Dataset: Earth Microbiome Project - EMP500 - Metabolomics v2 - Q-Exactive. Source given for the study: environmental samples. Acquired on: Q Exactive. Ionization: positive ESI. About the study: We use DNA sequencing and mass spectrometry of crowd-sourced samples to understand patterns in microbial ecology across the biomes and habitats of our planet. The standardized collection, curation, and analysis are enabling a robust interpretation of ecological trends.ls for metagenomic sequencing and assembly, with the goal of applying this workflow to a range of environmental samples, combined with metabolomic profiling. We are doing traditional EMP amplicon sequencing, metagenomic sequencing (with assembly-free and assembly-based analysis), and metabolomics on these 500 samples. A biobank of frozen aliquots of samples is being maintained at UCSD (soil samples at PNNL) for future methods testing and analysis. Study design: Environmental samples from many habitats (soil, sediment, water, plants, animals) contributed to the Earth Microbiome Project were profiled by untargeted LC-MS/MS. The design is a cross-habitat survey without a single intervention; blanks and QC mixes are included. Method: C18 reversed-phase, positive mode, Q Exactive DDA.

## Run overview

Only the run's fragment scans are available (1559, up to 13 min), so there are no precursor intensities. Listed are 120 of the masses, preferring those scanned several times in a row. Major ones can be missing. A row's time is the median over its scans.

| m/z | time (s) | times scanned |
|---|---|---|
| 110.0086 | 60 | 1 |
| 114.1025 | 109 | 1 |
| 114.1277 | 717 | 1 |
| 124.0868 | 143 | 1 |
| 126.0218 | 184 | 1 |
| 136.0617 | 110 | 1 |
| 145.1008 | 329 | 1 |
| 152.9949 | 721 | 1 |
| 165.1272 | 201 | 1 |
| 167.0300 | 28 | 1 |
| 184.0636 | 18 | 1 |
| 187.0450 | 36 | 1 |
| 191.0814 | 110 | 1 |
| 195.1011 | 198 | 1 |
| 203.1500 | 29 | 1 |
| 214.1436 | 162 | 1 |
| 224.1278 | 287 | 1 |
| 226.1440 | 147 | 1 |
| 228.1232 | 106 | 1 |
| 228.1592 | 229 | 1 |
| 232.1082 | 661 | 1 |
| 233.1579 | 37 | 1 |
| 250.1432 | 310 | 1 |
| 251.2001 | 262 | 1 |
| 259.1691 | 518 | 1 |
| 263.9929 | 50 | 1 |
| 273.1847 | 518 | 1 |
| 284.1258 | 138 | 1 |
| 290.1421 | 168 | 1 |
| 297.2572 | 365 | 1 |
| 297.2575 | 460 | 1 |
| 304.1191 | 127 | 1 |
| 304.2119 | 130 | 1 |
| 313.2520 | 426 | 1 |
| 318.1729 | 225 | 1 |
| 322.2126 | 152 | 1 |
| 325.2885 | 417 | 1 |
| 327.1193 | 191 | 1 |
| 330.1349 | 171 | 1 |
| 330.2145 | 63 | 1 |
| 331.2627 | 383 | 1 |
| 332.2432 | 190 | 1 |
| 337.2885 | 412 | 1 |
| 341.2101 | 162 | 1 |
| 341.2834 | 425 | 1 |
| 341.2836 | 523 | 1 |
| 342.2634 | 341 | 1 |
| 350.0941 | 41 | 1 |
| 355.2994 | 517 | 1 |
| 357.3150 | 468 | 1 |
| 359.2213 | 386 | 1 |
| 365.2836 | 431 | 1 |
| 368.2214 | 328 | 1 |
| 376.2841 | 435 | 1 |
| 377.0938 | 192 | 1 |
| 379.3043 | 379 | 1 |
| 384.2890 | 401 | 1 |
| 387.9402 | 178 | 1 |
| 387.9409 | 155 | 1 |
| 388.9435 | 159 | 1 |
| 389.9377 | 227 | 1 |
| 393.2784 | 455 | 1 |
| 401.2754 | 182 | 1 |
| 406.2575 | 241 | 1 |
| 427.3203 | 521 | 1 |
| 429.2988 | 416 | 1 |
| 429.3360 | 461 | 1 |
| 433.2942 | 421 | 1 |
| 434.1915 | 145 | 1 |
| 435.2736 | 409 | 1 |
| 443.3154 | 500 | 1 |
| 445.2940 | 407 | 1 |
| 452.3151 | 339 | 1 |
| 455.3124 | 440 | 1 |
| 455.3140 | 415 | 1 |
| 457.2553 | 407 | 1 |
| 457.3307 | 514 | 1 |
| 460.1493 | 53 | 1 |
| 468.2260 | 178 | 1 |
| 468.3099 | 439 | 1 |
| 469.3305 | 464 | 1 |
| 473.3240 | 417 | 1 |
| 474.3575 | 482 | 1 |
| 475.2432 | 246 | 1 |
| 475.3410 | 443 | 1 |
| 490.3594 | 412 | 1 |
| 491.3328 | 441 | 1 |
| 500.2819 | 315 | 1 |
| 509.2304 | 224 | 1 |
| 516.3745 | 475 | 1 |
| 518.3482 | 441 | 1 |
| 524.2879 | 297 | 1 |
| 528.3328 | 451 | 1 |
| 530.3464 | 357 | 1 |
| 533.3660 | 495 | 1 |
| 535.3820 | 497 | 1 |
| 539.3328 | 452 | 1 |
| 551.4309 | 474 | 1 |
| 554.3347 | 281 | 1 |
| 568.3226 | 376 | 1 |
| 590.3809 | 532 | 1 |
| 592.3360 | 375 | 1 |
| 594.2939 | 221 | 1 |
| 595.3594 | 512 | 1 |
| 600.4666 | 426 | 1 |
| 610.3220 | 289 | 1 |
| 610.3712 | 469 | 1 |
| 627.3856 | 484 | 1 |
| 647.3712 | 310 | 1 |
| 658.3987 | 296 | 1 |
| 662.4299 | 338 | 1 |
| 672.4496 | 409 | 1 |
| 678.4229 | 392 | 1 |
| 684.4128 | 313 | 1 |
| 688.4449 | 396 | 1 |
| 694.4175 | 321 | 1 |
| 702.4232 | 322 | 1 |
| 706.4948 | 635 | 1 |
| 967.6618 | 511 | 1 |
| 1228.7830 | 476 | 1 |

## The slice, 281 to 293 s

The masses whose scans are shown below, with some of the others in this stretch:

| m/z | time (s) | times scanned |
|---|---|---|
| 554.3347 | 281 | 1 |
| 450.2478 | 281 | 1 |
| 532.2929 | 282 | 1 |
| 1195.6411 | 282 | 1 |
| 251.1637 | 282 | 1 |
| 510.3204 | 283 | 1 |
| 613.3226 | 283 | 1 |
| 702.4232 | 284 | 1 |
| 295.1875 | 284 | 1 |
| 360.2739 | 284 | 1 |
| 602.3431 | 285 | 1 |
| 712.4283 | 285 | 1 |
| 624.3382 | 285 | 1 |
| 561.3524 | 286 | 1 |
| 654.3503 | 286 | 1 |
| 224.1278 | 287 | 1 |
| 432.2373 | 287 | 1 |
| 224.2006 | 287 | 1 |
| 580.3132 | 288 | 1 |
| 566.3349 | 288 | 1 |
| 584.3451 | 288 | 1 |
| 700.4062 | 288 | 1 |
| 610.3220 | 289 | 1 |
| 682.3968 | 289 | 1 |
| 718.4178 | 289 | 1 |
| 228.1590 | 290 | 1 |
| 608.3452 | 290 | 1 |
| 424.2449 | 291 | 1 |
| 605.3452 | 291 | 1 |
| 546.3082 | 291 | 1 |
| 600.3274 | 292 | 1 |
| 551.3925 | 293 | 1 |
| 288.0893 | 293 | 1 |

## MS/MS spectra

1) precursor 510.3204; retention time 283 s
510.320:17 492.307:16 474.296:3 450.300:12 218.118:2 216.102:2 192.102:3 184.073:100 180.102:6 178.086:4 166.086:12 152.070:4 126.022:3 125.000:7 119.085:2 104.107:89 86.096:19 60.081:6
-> Tentatively the lipid LPC 16:1;O (C24H48NO8P, [M+H]+). Estimated probability 0.81.
Fragment ions:
  m/z 60.081 C3H10N+
  m/z 86.096 C5H12N+
  m/z 104.107 C5H14NO+
  m/z 125.000 C2H6O4P+
  m/z 152.070 C8H10NO2+
  m/z 166.086 C9H12NO2+
  m/z 178.086 C10H12NO2+
  m/z 180.102 C10H14NO2+
  m/z 184.073 C5H15NO4P+
  m/z 492.307 C24H47NO7P+ (loss of H2O)
  m/z 510.320 precursor

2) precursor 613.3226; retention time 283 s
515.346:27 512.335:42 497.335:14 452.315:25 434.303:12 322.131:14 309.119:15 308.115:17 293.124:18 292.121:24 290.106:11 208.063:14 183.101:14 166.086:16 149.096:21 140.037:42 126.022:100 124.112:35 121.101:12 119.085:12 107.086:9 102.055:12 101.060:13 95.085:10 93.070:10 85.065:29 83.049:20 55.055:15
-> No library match. No formula scored well. Mass differences fit H3PO4 to 515.346. Fragments with one fitting formula: 149.096 C10H13O+, 124.112 C8H14N+, 119.085 C9H11+, 107.086 C8H11+, 102.055 C4H8NO2+, 101.060 C5H9O2+, 95.085 C7H11+, 93.070 C7H9+, 85.065 C5H9O+, 83.049 C5H7O+, 55.055 C4H7+.

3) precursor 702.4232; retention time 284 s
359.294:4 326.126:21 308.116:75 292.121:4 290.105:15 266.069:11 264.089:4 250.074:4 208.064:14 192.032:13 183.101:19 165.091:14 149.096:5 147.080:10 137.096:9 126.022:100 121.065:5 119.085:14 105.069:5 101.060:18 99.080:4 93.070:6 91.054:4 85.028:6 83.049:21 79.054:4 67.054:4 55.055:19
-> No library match. No formula scored well. Fragments with one fitting formula: 149.096 C10H13O+, 137.096 C9H13O+, 119.085 C9H11+, 105.069 C8H9+, 101.060 C5H9O2+, 93.070 C7H9+, 85.028 C4H5O2+, 83.049 C5H7O+, 55.055 C4H7+.

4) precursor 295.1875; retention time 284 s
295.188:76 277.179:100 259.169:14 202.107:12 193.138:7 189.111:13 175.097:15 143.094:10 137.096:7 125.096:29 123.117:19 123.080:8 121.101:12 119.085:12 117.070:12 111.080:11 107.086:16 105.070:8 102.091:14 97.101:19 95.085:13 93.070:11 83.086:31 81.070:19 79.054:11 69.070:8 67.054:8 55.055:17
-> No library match. No formula scored well. Fragments with one fitting formula: 125.096 C8H13O+, 111.080 C7H11O+, 102.091 C5H12NO+, 97.101 C7H13+, 95.085 C7H11+, 93.070 C7H9+, 83.086 C6H11+, 81.070 C6H9+, 79.054 C6H7+, 69.070 C5H9+, 67.054 C5H7+, 55.055 C4H7+.

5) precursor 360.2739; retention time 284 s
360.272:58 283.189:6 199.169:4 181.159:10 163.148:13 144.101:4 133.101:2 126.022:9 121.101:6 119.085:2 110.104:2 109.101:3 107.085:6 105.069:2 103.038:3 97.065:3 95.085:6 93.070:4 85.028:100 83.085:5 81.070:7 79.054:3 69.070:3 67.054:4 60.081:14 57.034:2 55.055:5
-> Level 3: CAR 12:0;O | C19H37NO5 | [M+H]+.
Fragment ions:
  m/z 55.055 C4H7+
  m/z 60.081 C3H10N+
  m/z 67.054 C5H7+
  m/z 81.070 C6H9+
  m/z 83.085 C6H11+
  m/z 85.028 C4H5O2+
  m/z 93.070 C7H9+
  m/z 95.085 C7H11+
  m/z 107.085 C8H11+
  m/z 163.148 C12H19+
  m/z 181.159 C12H21O+
  m/z 283.189 C16H27O4+
  m/z 360.272 precursor

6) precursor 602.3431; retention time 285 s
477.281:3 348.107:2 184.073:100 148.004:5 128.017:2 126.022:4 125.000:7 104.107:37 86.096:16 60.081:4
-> Likely the lipid PC 22:4;O (C30H52NO9P, [M+H]+). Estimated probability 0.75.
Fragment ions:
  m/z 86.096 C5H12N+
  m/z 104.107 C5H14NO+
  m/z 125.000 C2H6O4P+
  m/z 184.073 C5H15NO4P+

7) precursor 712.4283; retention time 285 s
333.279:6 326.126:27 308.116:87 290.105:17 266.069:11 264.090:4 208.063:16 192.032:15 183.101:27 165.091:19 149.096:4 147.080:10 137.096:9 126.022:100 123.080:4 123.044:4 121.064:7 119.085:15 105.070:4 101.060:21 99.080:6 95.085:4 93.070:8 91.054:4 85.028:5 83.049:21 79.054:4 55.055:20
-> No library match. No formula scored well. Fragments with one fitting formula: 137.096 C9H13O+, 119.085 C9H11+, 101.060 C5H9O2+, 99.080 C6H11O+, 93.070 C7H9+, 83.049 C5H7O+, 55.055 C4H7+.

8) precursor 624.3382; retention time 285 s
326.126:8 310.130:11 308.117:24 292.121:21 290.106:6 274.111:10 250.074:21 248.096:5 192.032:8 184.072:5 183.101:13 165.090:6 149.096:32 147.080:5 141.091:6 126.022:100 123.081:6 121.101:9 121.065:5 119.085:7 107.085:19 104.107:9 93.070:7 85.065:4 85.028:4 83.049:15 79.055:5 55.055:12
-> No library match. No formula scored well. Fragments with one fitting formula: 149.096 C10H13O+, 141.091 C8H13O2+, 123.081 C8H11O+, 119.085 C9H11+, 107.085 C8H11+, 104.107 C5H14NO+, 93.070 C7H9+, 83.049 C5H7O+, 55.055 C4H7+.

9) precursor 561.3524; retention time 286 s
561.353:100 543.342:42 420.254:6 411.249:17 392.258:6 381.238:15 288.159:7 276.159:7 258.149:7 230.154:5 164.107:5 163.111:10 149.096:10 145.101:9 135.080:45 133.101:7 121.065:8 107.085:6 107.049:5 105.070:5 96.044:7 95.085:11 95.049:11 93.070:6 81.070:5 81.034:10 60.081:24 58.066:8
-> Ion formula probably C31H49N2O7+. Estimated probability 0.78.
Fragment ions:
  m/z 58.066 C3H8N+
  m/z 60.081 C3H10N+
  m/z 81.034 C5H5O+
  m/z 81.070 C6H9+
  m/z 93.070 C7H9+
  m/z 95.049 C6H7O+
  m/z 95.085 C7H11+
  m/z 96.044 C5H6NO+
  m/z 105.070 C8H9+
  m/z 107.049 C7H7O+
  m/z 107.085 C8H11+
  m/z 121.065 C8H9O+
  m/z 135.080 C9H11O+
  m/z 145.101 C11H13+
  m/z 149.096 C10H13O+
  m/z 163.111 C11H15O+
  m/z 164.107 C10H14NO+
  m/z 230.154 C15H20NO+
  m/z 258.149 C16H20NO2+
  m/z 276.159 C16H22NO3+
  m/z 288.159 C17H22NO3+
  m/z 381.238 C20H33N2O5+
  m/z 411.249 C21H35N2O6+
  m/z 543.342 C31H47N2O6+ (loss of H2O)
  m/z 561.353 precursor

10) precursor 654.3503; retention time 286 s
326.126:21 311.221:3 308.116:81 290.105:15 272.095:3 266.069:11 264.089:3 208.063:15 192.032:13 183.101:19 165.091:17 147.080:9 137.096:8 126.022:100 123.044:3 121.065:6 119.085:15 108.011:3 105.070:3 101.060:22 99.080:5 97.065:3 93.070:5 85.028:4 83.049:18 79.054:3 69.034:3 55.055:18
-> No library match. No formula scored well. Fragments with one fitting formula: 137.096 C9H13O+, 121.065 C8H9O+, 119.085 C9H11+, 101.060 C5H9O2+, 99.080 C6H11O+, 93.070 C7H9+, 83.049 C5H7O+, 55.055 C4H7+.

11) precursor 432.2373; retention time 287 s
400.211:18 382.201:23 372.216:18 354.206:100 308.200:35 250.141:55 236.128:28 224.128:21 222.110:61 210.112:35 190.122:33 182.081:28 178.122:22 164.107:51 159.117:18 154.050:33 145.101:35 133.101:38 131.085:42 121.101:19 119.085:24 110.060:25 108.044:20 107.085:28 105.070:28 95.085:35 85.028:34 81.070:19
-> Likely formula C24H33NO6 ([M+H]+, ion C24H34NO6+). Estimated probability 0.88.
Fragment ions:
  m/z 81.070 C6H9+
  m/z 85.028 C4H5O2+
  m/z 95.085 C7H11+
  m/z 105.070 C8H9+
  m/z 107.085 C8H11+
  m/z 108.044 C6H6NO+
  m/z 110.060 C6H8NO+
  m/z 119.085 C9H11+
  m/z 131.085 C10H11+
  m/z 145.101 C11H13+
  m/z 154.050 C7H8NO3+
  m/z 159.117 C12H15+
  m/z 164.107 C10H14NO+
  m/z 178.122 C11H16NO+
  m/z 182.081 C9H12NO3+
  m/z 190.122 C12H16NO+
  m/z 210.112 C11H16NO3+
  m/z 224.128 C12H18NO3+
  m/z 236.128 C13H18NO3+
  m/z 308.200 C21H26NO+
  m/z 354.206 C22H28NO3+ (loss of C2H6O3)
  m/z 372.216 C22H30NO4+ (loss of C2H4O2)
  m/z 382.201 C23H28NO4+
  m/z 400.211 C23H30NO5+ (loss of CH4O)

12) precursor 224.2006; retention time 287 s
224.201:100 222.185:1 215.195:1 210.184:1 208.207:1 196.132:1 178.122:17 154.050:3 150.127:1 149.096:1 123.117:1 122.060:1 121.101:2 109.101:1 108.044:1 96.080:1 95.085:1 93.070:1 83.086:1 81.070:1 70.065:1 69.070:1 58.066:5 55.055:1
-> Ion formula probably C14H26NO+. Another ion of the same compound would help confirm this.

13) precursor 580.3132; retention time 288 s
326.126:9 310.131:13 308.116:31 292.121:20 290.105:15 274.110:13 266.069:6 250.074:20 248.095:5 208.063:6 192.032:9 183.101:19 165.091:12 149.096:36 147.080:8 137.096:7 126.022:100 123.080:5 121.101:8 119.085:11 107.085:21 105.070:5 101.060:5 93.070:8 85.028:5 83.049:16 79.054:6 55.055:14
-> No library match. Tentative formulas, best first: C27H50NO10S+ 0.44. Fragments with one fitting formula: 149.096 C10H13O+, 137.096 C9H13O+, 119.085 C9H11+, 107.085 C8H11+, 105.070 C8H9+, 93.070 C7H9+, 83.049 C5H7O+, 79.054 C6H7+, 55.055 C4H7+.

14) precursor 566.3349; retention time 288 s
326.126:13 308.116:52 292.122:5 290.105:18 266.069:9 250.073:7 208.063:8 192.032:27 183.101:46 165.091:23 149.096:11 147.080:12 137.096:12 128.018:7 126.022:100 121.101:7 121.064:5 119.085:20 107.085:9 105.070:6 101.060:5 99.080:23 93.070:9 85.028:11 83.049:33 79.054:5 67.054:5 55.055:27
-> Ion formula probably C27H52NO9S+. Estimated probability 0.56.
Structure candidates for C27H48O9S [M+NH4]+, most likely first:
  15% 5beta-scymnol sulfate, CC(CCC(O)C(CO)COS(=O)(=O)O)C1CCC2C3C(O)CC4CC(O)CCC4(C)C3CC(O)C12C
  85% not listed
Fragment ions:
  m/z 55.055 C4H7+
  m/z 67.054 C5H7+
  m/z 79.054 C6H7+
  m/z 83.049 C5H7O+
  m/z 85.028 C4H5O2+
  m/z 93.070 C7H9+
  m/z 99.080 C6H11O+
  m/z 101.060 C5H9O2+
  m/z 105.070 C8H9+
  m/z 107.085 C8H11+
  m/z 119.085 C9H11+
  m/z 121.064 C8H9O+
  m/z 126.022 C2H8NO3S+
  m/z 137.096 C9H13O+
  m/z 147.080 C10H11O+
  m/z 149.096 C10H13O+
  m/z 165.091 C10H13O2+
  m/z 183.101 C10H15O3+
  m/z 192.032 C6H10NO4S+
  m/z 208.063 C7H14NO4S+
  m/z 250.073 C9H16NO5S+
  m/z 266.069 C9H16NO6S+
  m/z 290.105 C12H20NO5S+
  m/z 292.122 C12H22NO5S+
  m/z 308.116 C12H22NO6S+
  m/z 326.126 C12H24NO7S+

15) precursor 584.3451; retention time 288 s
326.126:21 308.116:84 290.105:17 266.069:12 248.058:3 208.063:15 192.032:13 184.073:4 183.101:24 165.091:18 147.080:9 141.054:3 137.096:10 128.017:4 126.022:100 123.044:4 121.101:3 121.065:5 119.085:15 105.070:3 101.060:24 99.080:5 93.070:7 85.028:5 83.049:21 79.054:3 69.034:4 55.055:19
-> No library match. Tentative formulas, best first: C27H54NO10S+ 0.11. Fragments with one fitting formula: 137.096 C9H13O+, 121.065 C8H9O+, 119.085 C9H11+, 101.060 C5H9O2+, 99.080 C6H11O+, 93.070 C7H9+, 85.028 C4H5O2+, 83.049 C5H7O+, 55.055 C4H7+.

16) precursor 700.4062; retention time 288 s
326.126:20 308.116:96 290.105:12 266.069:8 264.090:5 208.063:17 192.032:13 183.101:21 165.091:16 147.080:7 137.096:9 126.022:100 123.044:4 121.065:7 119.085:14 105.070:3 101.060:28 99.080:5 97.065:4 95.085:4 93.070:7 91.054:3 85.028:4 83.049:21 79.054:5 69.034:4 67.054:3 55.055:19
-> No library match. No formula scored well. Fragments with one fitting formula: 137.096 C9H13O+, 121.065 C8H9O+, 119.085 C9H11+, 101.060 C5H9O2+, 99.080 C6H11O+, 93.070 C7H9+, 83.049 C5H7O+, 55.055 C4H7+.

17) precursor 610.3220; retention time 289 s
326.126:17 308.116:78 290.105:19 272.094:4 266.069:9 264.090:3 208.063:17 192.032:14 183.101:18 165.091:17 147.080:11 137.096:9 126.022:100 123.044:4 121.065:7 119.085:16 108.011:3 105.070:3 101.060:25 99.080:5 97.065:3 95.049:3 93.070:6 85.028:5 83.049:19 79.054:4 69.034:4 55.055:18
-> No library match. No formula scored well. Fragments with one fitting formula: 137.096 C9H13O+, 121.065 C8H9O+, 119.085 C9H11+, 101.060 C5H9O2+, 99.080 C6H11O+, 93.070 C7H9+, 83.049 C5H7O+, 55.055 C4H7+.

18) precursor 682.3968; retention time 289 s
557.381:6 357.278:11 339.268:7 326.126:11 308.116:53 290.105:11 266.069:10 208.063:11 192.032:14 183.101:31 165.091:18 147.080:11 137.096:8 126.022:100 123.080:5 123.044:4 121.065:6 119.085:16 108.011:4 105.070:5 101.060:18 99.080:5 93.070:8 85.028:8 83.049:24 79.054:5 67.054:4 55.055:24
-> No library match. No formula scored well. Fragments with one fitting formula: 137.096 C9H13O+, 121.065 C8H9O+, 119.085 C9H11+, 101.060 C5H9O2+, 99.080 C6H11O+, 93.070 C7H9+, 85.028 C4H5O2+, 83.049 C5H7O+, 79.054 C6H7+, 55.055 C4H7+.

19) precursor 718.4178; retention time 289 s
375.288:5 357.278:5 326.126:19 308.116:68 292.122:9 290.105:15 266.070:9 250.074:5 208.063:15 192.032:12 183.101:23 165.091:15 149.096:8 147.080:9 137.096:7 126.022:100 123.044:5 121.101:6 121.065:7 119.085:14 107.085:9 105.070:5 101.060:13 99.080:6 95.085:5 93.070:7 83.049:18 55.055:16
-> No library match. No formula scored well. Fragments with one fitting formula: 149.096 C10H13O+, 137.096 C9H13O+, 121.065 C8H9O+, 119.085 C9H11+, 107.085 C8H11+, 105.070 C8H9+, 101.060 C5H9O2+, 99.080 C6H11O+, 95.085 C7H11+, 93.070 C7H9+, 83.049 C5H7O+, 55.055 C4H7+.

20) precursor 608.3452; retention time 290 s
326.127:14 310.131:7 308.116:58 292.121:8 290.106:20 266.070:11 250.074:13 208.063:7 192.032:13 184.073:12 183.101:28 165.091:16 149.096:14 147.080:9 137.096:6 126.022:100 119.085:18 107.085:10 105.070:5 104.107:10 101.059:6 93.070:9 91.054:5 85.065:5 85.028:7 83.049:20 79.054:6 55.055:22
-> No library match. Tentative formulas, best first: C29H54NO10S+ 0.76. Assuming C29H54NO10S+: fragment formulas: 326.127 C12H24NO7S+, 310.131 C12H24NO6S+, 308.116 C12H22NO6S+, 292.121 C12H22NO5S+, 290.106 C12H20NO5S+, 266.070 C9H16NO6S+, 250.074 C9H16NO5S+, 208.063 C7H14NO4S+, 192.032 C6H10NO4S+, 183.101 C10H15O3+, 165.091 C10H13O2+, 149.096 C10H13O+, 147.080 C10H11O+, 137.096 C9H13O+, 126.022 C2H8NO3S+, 119.085 C9H11+, 107.085 C8H11+, 105.070 C8H9+, 104.107 C5H14NO+, 101.059 C5H9O2+, 93.070 C7H9+, 91.054 C7H7+, 85.065 C5H9O+, 85.028 C4H5O2+, 83.049 C5H7O+, 79.054 C6H7+, 55.055 C4H7+.

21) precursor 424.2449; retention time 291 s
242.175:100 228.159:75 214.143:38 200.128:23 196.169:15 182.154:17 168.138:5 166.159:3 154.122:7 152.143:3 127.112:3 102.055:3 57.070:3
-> Ion formula probably C24H35NNaO4+. Another ion of the same compound would help confirm this. Estimated probability 0.85.
Fragment ions:
  m/z 154.122 C9H16NO+
  m/z 168.138 C10H18NO+
  m/z 182.154 C11H20NO+
  m/z 196.169 C12H22NO+
  m/z 200.128 C10H18NO3+
  m/z 214.143 C11H20NO3+
  m/z 228.159 C12H22NO3+
  m/z 242.175 C13H24NO3+

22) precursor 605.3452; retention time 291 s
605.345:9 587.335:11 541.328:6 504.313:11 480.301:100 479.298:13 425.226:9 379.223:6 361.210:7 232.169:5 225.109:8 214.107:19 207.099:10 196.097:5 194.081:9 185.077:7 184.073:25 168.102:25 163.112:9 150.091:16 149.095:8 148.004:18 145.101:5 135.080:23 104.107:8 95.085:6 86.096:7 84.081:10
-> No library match. No formula scored well. Mass differences fit H2O to 587.335. Fragments with one fitting formula: 163.112 C11H15O+, 150.091 C9H12NO+, 145.101 C11H13+, 135.080 C9H11O+, 104.107 C5H14NO+, 95.085 C7H11+, 86.096 C5H12N+, 84.081 C5H10N+.

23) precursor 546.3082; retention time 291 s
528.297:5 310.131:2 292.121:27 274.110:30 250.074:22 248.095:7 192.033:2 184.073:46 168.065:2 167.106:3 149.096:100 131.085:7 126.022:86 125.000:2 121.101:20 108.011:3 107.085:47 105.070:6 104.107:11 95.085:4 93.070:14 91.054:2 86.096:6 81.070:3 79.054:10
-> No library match. Tentative formulas, best first: C27H48NO8S+ 0.88. If right, neutral C27H47NO8S, [M+H]+. Assuming C27H48NO8S+: assigned ions: 528.297 C27H46NO7S+, 292.121 C12H22NO5S+, 274.110 C12H20NO4S+, 250.074 C9H16NO5S+, 248.095 C10H18NO4S+, 149.096 C10H13O+, 131.085 C10H11+, 126.022 C2H8NO3S+, 107.085 C8H11+, 105.070 C8H9+, 104.107 C5H14NO+, 93.070 C7H9+, 86.096 C5H12N+, 79.054 C6H7+.

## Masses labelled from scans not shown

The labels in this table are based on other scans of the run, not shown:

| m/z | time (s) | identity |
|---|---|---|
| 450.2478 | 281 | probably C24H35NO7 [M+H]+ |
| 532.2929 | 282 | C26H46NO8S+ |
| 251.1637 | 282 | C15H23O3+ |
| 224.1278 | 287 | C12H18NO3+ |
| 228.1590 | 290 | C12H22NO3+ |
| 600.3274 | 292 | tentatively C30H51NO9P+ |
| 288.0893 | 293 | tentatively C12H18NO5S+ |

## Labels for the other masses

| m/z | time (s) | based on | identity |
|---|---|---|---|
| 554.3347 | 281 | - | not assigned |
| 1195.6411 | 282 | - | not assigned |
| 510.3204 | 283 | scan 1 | tentatively LPC 16:1;O, C24H48NO8P [M+H]+ |
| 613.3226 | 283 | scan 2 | not assigned |
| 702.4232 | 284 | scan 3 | not assigned |
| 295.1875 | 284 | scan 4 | not assigned |
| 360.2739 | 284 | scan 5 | CAR 12:0;O, C19H37NO5 [M+H]+ |
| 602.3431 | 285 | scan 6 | likely PC 22:4;O, C30H52NO9P [M+H]+ |
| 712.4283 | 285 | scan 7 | not assigned |
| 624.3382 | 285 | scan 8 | not assigned |
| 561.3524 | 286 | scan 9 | tentatively C31H49N2O7+ |
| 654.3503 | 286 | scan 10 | not assigned |
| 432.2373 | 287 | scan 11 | probably C24H33NO6 [M+H]+ |
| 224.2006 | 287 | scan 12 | tentatively C14H26NO+ |
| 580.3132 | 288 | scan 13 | not assigned |
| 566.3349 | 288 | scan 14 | tentatively C27H52NO9S+ |
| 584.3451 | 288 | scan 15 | not assigned |
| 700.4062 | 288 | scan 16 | not assigned |
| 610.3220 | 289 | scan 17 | not assigned |
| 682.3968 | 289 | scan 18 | not assigned |
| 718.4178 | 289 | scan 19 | not assigned |
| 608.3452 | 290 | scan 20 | not assigned |
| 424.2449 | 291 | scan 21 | tentatively C24H35NNaO4+ |
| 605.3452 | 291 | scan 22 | not assigned |
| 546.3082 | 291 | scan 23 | not assigned |
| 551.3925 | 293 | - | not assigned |